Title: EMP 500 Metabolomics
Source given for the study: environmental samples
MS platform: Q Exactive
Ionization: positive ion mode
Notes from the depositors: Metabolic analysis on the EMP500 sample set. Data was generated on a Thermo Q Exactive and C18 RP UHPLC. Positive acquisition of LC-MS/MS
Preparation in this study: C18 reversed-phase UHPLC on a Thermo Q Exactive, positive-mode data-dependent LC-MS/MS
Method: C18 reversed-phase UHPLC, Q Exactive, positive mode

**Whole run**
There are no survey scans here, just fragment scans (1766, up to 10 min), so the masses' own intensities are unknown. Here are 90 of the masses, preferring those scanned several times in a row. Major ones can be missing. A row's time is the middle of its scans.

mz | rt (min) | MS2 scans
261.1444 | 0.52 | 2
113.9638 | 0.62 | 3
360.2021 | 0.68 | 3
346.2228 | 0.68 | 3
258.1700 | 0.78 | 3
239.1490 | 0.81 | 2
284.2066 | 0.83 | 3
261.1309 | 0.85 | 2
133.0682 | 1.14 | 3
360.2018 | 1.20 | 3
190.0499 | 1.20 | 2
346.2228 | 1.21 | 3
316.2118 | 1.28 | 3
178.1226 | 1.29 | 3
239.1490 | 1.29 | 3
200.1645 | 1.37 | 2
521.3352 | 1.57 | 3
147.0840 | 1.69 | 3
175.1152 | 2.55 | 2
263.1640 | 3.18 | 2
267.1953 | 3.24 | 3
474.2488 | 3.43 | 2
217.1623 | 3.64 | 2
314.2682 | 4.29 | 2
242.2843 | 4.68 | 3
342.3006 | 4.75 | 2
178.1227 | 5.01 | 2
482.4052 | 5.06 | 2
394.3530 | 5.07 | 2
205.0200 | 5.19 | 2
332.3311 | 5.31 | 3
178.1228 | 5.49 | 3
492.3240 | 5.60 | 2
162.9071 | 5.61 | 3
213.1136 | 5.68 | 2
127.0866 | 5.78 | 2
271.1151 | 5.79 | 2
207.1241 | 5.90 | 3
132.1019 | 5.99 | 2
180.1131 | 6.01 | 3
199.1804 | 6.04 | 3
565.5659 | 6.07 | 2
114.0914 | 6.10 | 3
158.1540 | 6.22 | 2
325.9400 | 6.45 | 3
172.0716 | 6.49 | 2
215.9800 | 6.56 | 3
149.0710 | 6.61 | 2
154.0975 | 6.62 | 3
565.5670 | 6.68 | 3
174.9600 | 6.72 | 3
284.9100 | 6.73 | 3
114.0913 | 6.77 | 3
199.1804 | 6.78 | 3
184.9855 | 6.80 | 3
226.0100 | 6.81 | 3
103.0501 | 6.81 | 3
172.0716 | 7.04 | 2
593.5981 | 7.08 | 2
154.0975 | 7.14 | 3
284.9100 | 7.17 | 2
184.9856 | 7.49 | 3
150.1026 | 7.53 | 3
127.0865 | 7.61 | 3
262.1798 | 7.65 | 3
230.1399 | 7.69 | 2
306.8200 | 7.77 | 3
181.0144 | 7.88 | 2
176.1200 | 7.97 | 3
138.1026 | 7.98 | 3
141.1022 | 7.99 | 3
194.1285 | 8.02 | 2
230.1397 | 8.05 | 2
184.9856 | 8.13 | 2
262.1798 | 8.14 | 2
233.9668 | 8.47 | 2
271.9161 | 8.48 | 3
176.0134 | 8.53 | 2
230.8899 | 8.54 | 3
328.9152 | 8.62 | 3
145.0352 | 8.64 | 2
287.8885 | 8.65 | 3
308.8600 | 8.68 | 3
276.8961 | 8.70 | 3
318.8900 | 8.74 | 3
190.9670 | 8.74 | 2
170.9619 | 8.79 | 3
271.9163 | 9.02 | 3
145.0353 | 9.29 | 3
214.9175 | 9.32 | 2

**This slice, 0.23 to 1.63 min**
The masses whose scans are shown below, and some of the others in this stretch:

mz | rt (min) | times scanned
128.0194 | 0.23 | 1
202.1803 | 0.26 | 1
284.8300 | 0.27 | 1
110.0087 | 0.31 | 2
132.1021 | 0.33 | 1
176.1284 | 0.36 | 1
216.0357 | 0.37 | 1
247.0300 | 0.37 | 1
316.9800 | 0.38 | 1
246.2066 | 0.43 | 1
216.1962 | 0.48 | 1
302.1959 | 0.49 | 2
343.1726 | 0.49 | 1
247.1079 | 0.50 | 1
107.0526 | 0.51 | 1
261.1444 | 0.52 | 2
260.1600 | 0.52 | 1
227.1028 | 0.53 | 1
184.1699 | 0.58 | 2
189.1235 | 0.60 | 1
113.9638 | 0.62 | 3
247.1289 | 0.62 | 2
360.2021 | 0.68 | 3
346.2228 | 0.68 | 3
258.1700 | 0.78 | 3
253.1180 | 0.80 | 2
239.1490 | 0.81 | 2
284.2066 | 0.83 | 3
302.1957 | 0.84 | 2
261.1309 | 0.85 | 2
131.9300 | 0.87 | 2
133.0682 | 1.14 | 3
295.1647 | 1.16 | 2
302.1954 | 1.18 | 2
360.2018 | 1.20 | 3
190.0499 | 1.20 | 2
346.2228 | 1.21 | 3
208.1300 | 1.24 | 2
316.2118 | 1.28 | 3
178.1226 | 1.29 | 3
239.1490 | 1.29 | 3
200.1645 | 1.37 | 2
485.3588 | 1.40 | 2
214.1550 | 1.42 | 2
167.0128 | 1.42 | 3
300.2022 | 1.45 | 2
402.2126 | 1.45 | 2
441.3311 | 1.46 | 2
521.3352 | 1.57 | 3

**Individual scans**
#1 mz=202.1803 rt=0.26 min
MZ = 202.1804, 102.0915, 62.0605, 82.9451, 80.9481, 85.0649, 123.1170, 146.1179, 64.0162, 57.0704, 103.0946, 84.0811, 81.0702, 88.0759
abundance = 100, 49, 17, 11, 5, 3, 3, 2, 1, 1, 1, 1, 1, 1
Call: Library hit: 4-Hydroxy-1-(2-hydroxyethyl)-2,2,6,6-tetramethylpiperidine; C11H23NO2; [M+H]+; CC1(C)CC(O)CC(C)(C)N1CCO.
Annotated peaks: 202.1804: C11H24NO2+ (precursor) | 146.1179: C7H16NO2+ loss of C4H8 | 123.1170: C9H15+ | 102.0915: C5H12NO+ loss of C6H12O | 88.0759: C4H10NO+ loss of C7H14O | 85.0649: C5H9O+ loss of C6H15NO | 84.0811: C5H10N+ tetrahydropyridinium (piperidine type) | 81.0702: C6H9+ | 62.0605: C2H8NO+ loss of C9H16O

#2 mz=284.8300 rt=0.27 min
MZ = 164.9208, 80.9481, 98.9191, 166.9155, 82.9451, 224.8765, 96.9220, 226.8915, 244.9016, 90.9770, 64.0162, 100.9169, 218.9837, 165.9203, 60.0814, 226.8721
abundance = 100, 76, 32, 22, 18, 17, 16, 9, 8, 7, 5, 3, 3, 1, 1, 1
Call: Likely inorganic or metal-containing ion. Confidence 0.65.

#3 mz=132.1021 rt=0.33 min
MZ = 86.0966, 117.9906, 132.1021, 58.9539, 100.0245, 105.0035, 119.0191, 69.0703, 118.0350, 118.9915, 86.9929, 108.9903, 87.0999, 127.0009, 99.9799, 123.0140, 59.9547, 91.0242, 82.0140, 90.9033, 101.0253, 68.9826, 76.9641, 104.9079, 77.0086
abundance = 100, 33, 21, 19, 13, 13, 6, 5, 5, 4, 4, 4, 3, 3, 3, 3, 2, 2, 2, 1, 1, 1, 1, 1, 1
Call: Ion C6H14NO2+, likely [M+H]+ of C6H13NO2; structure open. Confidence 0.94.
Annotated peaks: 132.1021: C6H14NO2+ (precursor) | 86.0966: C5H12N+ loss of CH2O2 | 69.0703: C5H9+ loss of CH5NO2

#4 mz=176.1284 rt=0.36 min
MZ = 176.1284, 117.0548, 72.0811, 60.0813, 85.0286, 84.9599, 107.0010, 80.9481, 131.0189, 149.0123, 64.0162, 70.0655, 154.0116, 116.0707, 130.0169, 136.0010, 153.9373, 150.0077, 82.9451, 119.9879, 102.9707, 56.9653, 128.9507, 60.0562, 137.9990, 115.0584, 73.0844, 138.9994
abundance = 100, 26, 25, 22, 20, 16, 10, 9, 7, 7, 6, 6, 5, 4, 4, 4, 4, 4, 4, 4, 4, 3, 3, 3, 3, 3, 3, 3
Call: Ion formula C8H18NO3+; adduct and structure open. Confidence 0.99.
Annotated peaks: 176.1284: C8H18NO3+ (precursor) | 117.0548: C5H9O3+ loss of C3H9N | 116.0707: C5H10NO2+ loss of C3H8O | 85.0286: C4H5O2+ | 72.0811: C4H10N+ loss of C4H8O3 | 70.0655: C4H8N+ loss of C4H10O3 | 60.0813: C3H10N+ loss of C5H8O3

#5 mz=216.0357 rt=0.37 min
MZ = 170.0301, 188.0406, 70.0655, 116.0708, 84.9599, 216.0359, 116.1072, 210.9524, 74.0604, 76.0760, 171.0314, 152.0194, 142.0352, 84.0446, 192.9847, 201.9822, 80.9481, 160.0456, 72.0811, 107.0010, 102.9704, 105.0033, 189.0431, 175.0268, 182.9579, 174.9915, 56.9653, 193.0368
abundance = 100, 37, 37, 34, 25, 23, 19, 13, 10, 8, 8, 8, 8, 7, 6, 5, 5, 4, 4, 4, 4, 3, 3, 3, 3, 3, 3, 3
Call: Mass differences fit CO to 188.0406, CH2O2 to 170.0301.

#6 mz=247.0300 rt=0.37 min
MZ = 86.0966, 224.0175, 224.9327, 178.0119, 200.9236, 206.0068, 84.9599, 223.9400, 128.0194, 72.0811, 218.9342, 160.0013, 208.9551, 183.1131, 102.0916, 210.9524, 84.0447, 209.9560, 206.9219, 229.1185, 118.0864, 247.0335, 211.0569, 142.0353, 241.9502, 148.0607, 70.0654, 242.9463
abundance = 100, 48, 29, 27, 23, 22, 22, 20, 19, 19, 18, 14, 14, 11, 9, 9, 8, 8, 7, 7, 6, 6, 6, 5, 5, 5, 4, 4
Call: No annotation.

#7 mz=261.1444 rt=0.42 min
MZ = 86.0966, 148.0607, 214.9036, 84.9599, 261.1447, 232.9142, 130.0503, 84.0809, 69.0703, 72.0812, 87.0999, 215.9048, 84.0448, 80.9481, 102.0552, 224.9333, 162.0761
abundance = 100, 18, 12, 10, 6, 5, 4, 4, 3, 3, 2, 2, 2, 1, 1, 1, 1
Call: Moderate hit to Leu-Glu, CC(C)CC(N)C(=O)NC(CCC(=O)O)C(=O)O; C11H20N2O5 as [M+H]+. The formula is firmer than the structure. Ambiguous: Isoleucylglutamate (CCC(C)C(N)C(=O)NC(CCC(=O)O)C(=O)O) fits too. (Organic acids and derivatives / Carboxylic acids and derivatives).
Annotated peaks: 261.1447: C11H21N2O5+ (precursor) | 162.0761: C6H12NO4+ loss of C5H9NO | 148.0607: C5H10NO4+ loss of C6H11NO | 130.0503: C5H8NO3+ loss of C6H13NO2 | 102.0552: C4H8NO2+ loss of C7H13NO3 | 86.0966: C5H12N+ loss of C6H9NO5 | 84.0809: C5H10N+ loss of C6H11NO5 | 84.0448: C4H6NO+ loss of C7H15NO4 | 72.0812: C4H10N+ loss of C7H11NO5 | 69.0703: C5H9+ loss of C6H12N2O5

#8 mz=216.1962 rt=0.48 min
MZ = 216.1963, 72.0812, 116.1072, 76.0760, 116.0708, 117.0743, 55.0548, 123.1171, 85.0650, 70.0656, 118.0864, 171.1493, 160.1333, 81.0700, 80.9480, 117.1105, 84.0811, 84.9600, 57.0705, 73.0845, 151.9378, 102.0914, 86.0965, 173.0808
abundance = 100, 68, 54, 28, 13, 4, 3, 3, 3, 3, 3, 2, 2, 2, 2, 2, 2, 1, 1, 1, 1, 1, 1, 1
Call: Ion C12H26NO2+, likely [M+H]+ of C12H25NO2; structure open. Confidence 0.96.
Annotated peaks: 216.1963: C12H26NO2+ (precursor) | 123.1171: C9H15+ | 118.0864: C5H12NO2+ loss of C7H14 | 116.1072: C6H14NO+ loss of C6H12O | 116.0708: C5H10NO2+ loss of C7H16 | 85.0650: C5H9O+ loss of C7H17NO | 76.0760: C3H10NO+ loss of C9H16O | 72.0812: C4H10N+ loss of C8H16O2 | 70.0656: C4H8N+ loss of C8H18O2 | 55.0548: C4H7+ loss of C8H19NO2
Chance of each structure: 1-(2-hydroxypropyl)-2,2,6,6-tetramethylpiperidin-4-ol, CC(O)CN1C(C)(C)CC(O)CC1(C)C as [M+H]+: 15% | 1-(3-hydroxypropyl)-2,2,6,6-tetramethylpiperidin-4-ol, CC1(C)CC(O)CC(C)(C)N1CCCO as [M+H]+ (in silico): 8% | CC1(C)CC(O)CC(C)(C)[N+]1(C)CCO as [M]+: 3% | other: 74%

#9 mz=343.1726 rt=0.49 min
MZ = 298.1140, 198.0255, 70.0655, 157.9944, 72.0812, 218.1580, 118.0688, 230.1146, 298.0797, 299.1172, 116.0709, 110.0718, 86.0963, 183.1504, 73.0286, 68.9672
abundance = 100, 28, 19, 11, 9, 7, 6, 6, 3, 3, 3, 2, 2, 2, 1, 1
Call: Mass differences fit C2H7N to 298.1140. Small ions: 72.0812 C4H10N+, 70.0655 C4H8N+.

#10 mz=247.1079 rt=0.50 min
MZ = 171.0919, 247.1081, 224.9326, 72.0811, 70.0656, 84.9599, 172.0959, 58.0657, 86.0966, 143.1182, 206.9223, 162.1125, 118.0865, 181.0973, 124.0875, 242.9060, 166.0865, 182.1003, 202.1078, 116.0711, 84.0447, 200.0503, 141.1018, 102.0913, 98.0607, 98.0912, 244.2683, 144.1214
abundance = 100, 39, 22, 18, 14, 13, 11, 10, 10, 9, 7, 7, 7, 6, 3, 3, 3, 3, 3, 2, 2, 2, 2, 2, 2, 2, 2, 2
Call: Ion C13H15N2O3+, likely [M+H]+ of C13H14N2O3; structure open. Confidence 0.84.
Annotated peaks: 247.1081: C13H15N2O3+ (precursor) | 181.0973: C9H13N2O2+ loss of C4H2O | 171.0919: C11H11N2+ loss of C2H4O3 | 72.0811: C4H10N+ loss of C9H5NO3 | 70.0656: C4H8N+ loss of C9H7NO3 | 58.0657: C3H8N+ loss of C10H7NO3

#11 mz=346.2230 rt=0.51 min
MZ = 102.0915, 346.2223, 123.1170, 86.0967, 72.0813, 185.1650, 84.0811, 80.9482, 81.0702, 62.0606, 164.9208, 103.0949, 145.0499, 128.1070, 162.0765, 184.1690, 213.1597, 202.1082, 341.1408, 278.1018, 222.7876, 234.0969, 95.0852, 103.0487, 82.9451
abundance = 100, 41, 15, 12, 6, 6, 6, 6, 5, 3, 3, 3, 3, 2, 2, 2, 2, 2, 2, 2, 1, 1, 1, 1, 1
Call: Ion C17H32NO6+, likely [M+H]+ of C17H31NO6; structure open. Confidence 0.96.
Annotated peaks: 346.2223: C17H32NO6+ (precursor) | 123.1170: C9H15+ | 102.0915: C5H12NO+ | 86.0967: C5H12N+ | 84.0811: C5H10N+ | 81.0702: C6H9+ | 72.0813: C4H10N+
Chance of each structure for C17H31NO6 [M+H]+: CC1(C)CC(OC(=O)CCC(=O)OCCO)CC(C)(C)N1CCO (in silico): 16% | CC1(C)CC(OCCOC(=O)CCC(=O)O)CC(C)(C)N1CCO (in silico): 5% | other: 79%

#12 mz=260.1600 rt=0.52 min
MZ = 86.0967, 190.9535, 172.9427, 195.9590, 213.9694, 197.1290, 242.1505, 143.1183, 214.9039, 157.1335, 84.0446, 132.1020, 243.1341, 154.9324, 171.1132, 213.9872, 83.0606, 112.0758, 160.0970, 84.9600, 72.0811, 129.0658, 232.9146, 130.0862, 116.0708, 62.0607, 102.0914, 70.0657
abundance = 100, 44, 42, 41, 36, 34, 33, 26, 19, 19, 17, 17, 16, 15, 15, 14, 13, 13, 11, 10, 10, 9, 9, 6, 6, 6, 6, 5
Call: Comes out with scan 8, and the two masses fit one molecule, C12H25NO2, as [M+H]+ there and [M+2Na-H]+ here. Going by this scan only: Ion C11H22N3O4+, likely [M+H]+ of C11H21N3O4; structure open. Confidence 0.98. Likely class: Carboxylic acids and derivatives.
Annotated peaks: 243.1341: C11H19N2O4+ loss of NH3 | 242.1505: C11H20N3O3+ loss of H2O | 197.1290: C10H17N2O2+ loss of CH5NO2 | 171.1132: C8H15N2O2+ loss of C3H7NO2 | 160.0970: C7H14NO3+ loss of C4H8N2O | 157.1335: C8H17N2O+ loss of C3H5NO3 | 143.1183: C7H15N2O+ loss of C4H7NO3 | 132.1020: C6H14NO2+ loss of C5H8N2O2 | 130.0862: C6H12NO2+ loss of C5H10N2O2 | 129.0658: C5H9N2O2+ loss of C6H13NO2 | 116.0708: C5H10NO2+ loss of C6H12N2O2 | 112.0758: C6H10NO+ loss of C5H12N2O3 | 102.0914: C5H12NO+ loss of C6H10N2O3 | 86.0967: C5H12N+ loss of C6H10N2O4 | 84.0446: C4H6NO+ loss of C7H16N2O3 | 83.0606: C4H7N2+ loss of C7H15NO4 | 72.0811: C4H10N+ loss of C7H12N2O4 | 70.0657: C4H8N+ loss of C7H14N2O4 | 62.0607: C2H8NO+ loss of C9H14N2O3

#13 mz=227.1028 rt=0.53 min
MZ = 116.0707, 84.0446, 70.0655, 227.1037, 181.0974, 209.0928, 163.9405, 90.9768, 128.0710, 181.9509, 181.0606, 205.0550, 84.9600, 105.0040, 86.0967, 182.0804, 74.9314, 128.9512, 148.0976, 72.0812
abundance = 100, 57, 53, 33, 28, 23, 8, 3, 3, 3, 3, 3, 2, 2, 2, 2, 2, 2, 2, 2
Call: Level 2: PyroGlu-Pro | C10H14N2O4 | [M+H]+ | O=C1CCC(C(=O)N2CCCC2C(=O)O)N1 Stereochemistry is not determined. (Organic acids and derivatives / Carboxylic acids and derivatives).
Annotated peaks: 227.1037: C10H15N2O4+ (precursor) | 209.0928: C10H13N2O3+ loss of H2O | 181.0974: C9H13N2O2+ loss of CH2O2 | 128.0710: C6H10NO2+ loss of C4H5NO2 | 116.0707: C5H10NO2+ loss of C5H5NO2 | 86.0967: C5H12N+ loss of C5H3NO4 | 84.0446: C4H6NO+ from *C1CCC(=O)N1 | 72.0812: C4H10N+ loss of C6H5NO4 | 70.0655: C4H8N+ pyrrolinium (proline/pyrrolidine immonium)

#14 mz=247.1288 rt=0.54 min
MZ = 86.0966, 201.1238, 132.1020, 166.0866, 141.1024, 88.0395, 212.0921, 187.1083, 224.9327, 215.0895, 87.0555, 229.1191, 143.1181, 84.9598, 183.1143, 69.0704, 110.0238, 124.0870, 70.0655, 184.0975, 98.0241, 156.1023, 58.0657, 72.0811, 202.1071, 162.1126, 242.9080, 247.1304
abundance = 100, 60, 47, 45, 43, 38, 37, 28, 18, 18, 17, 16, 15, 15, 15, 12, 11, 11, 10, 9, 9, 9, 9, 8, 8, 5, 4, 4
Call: Tentative: aspartylleucine (C10H18N2O5, [M+H]+), CC(C)CC(NC(=O)C(N)CC(=O)O)C(=O)O, or a close isomer. (Carboxylic acids and derivatives).
Annotated peaks: 247.1304: C10H19N2O5+ (precursor) | 229.1191: C10H17N2O4+ loss of H2O | 212.0921: C10H14NO4+ loss of H2O + NH3 | 201.1238: C9H17N2O3+ loss of CH2O2 | 187.1083: C8H15N2O3+ loss of C2H4O2 | 184.0975: C9H14NO3+ loss of CH5NO2 | 166.0866: C9H12NO2+ | 156.1023: C8H14NO2+ loss of C2H5NO3 | 143.1181: C7H15N2O+ loss of C3H4O4 | 141.1024: C7H13N2O+ loss of C3H6O4 | 132.1020: C6H14NO2+ loss of C4H5NO3 | 110.0238: C5H4NO2+ | 98.0241: C4H4NO2+ loss of C6H15NO3 | 88.0395: C3H6NO2+ loss of C7H13NO3 | 87.0555: C3H7N2O+ loss of C7H12O4 | 86.0966: C5H12N+ loss of C5H7NO5 | 72.0811: C4H10N+ loss of C6H9NO5 | 70.0655: C4H8N+ loss of C6H11NO5 | 69.0704: C5H9+ loss of C5H10N2O5

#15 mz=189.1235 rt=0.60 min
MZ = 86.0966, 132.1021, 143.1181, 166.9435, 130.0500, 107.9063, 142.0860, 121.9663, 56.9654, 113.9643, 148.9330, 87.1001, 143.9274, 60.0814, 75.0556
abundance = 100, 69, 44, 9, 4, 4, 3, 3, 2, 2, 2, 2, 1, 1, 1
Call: Ion C8H17N2O3+, likely [M+H]+ of C8H16N2O3; structure open. Confidence 0.96. Likely class: Carboxylic acids and derivatives.
Annotated peaks: 143.1181: C7H15N2O+ loss of CH2O2 | 132.1021: C6H14NO2+ loss of C2H3NO | 130.0500: C5H8NO3+ loss of C3H9N | 86.0966: C5H12N+ loss of C3H5NO3
Chance of each structure for C8H16N2O3 [M+H]+: Gly-Ile, CCC(C)C(NC(=O)CN)C(=O)O: 15% | Gly-Leu, CC(C)CC(NC(=O)CN)C(=O)O: 12% | other: 73%

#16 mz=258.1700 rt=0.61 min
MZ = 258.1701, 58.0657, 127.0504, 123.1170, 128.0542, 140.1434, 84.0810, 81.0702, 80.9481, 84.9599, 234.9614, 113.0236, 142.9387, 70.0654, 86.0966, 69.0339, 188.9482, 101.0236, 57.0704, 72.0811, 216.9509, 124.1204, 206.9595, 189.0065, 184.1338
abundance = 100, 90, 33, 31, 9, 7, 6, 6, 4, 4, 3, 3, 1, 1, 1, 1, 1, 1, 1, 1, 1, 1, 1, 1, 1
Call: Ion C13H24NO4+, likely [M+H]+ of C13H23NO4; structure open. Confidence 0.97.
Annotated peaks: 258.1701: C13H24NO4+ (precursor) | 140.1434: C9H18N+ loss of C4H6O4 | 123.1170: C9H15+ loss of C4H9NO4 | 84.0810: C5H10N+ loss of C8H14O4 | 81.0702: C6H9+ loss of C7H15NO4 | 58.0657: C3H8N+
Chance of each structure for C13H23NO4 [M+H]+: 4-oxo-4-(2,2,6,6-tetramethylpiperidin-4-yl)oxybutanoic acid, CC1(C)CC(OC(=O)CCC(=O)O)CC(C)(C)N1: 13% | COC(=O)CC(=O)OC1CC(C)(C)NC(C)(C)C1: 4% | other: 83%

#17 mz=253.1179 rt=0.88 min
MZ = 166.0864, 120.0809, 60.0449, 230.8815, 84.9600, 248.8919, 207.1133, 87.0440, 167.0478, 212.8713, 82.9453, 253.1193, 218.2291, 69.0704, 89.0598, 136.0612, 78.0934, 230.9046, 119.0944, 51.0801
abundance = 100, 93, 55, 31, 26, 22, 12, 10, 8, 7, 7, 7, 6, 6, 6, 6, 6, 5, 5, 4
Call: Ser-phe, NC(CO)C(=O)NC(Cc1ccccc1)C(=O)O or a close isomer (C12H16N2O4, [M+H]+). Confidence 0.95. Likely class: Carboxylic acids and derivatives.
Annotated peaks: 253.1193: C12H17N2O4+ (precursor) | 207.1133: C11H15N2O2+ loss of CH2O2 | 166.0864: C9H12NO2+ loss of C3H5NO2 | 136.0612: C4H10NO4+ loss of C8H7N | 120.0809: C8H10N+ loss of C4H7NO4 | 89.0598: C4H9O2+ loss of C8H8N2O2 | 87.0440: C4H7O2+ loss of C8H10N2O2 | 69.0704: C5H9+ loss of C7H8N2O4 | 60.0449: C2H6NO+ loss of C10H11NO3

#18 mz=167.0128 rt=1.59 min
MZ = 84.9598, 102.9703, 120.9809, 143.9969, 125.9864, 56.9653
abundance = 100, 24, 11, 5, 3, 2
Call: Probably not a sample metabolite as such: calcium adduct ion, CaC5H7N2O2+. Confidence 0.89.

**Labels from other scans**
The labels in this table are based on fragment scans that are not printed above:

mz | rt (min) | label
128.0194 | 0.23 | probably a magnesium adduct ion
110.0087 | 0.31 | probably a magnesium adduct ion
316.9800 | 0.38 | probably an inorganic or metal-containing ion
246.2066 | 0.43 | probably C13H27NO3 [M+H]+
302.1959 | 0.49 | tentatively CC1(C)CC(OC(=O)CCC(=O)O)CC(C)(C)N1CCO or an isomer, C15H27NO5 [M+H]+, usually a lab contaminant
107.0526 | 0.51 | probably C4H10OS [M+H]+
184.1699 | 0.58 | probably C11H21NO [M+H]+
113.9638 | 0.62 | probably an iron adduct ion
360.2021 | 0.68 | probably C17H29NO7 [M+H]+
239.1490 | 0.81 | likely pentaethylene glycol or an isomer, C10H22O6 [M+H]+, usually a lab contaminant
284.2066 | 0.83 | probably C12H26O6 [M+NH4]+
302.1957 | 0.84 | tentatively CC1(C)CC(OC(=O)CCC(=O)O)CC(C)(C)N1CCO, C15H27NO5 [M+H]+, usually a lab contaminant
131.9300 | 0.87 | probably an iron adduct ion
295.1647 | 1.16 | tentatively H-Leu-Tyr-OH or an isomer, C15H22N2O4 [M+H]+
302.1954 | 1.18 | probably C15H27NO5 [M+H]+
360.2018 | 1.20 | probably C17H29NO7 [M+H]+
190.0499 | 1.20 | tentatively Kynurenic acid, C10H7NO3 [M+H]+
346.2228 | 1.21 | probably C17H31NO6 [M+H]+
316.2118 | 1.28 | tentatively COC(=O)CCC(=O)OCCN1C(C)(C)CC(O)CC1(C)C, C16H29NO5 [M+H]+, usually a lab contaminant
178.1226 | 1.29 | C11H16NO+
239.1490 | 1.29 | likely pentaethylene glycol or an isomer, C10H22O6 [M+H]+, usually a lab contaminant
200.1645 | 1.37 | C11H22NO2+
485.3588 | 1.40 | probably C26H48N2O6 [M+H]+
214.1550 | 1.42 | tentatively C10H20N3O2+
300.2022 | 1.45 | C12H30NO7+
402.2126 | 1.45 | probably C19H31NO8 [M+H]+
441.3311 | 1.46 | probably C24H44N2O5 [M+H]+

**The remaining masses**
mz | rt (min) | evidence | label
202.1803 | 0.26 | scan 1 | putatively 4-Hydroxy-1-(2-hydroxyethyl)-2,2,6,6-tetramethylpiperidine, C11H23NO2 [M+H]+, usually a lab contaminant
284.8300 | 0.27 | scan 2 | probably an inorganic or metal-containing ion
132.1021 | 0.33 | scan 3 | probably C6H13NO2 [M+H]+
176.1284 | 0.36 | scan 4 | C8H18NO3+
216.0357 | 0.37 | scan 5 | unknown
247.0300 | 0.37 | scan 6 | unknown
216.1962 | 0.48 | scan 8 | probably C12H25NO2 [M+H]+
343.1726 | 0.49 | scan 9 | unknown
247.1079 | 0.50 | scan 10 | probably C13H14N2O3 [M+H]+
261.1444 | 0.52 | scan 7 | tentatively Leu-Glu or an isomer, C11H20N2O5 [M+H]+
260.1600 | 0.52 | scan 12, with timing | probably C11H21N3O4 [M+H]+, though it may just be [M+2Na-H]+ of the molecule that gives 216.1962 (C12H25NO2)
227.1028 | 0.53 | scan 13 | putatively PyroGlu-Pro, C10H14N2O4 [M+H]+
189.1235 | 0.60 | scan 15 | probably C8H16N2O3 [M+H]+
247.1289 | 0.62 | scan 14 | tentatively aspartylleucine or an isomer, C10H18N2O5 [M+H]+
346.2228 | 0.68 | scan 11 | probably C17H31NO6 [M+H]+
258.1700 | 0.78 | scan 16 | probably C13H23NO4 [M+H]+
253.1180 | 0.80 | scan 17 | Ser-phe or an isomer, C12H16N2O4 [M+H]+
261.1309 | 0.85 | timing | probably [M+Na]+ of the molecule that gives 239.1490 (likely pentaethylene glycol or an isomer), usually a lab contaminant
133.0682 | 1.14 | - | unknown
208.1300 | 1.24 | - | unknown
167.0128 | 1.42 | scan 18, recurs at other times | probably a calcium adduct ion (perhaps background, or a peak's tail)
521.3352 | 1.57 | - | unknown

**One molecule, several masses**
- At 0.81 min, 2 masses probably come from one molecule, likely pentaethylene glycol or an isomer (C10H22O6), usually a lab contaminant: 239.1490 [M+H]+ and 261.1309 [M+Na]+.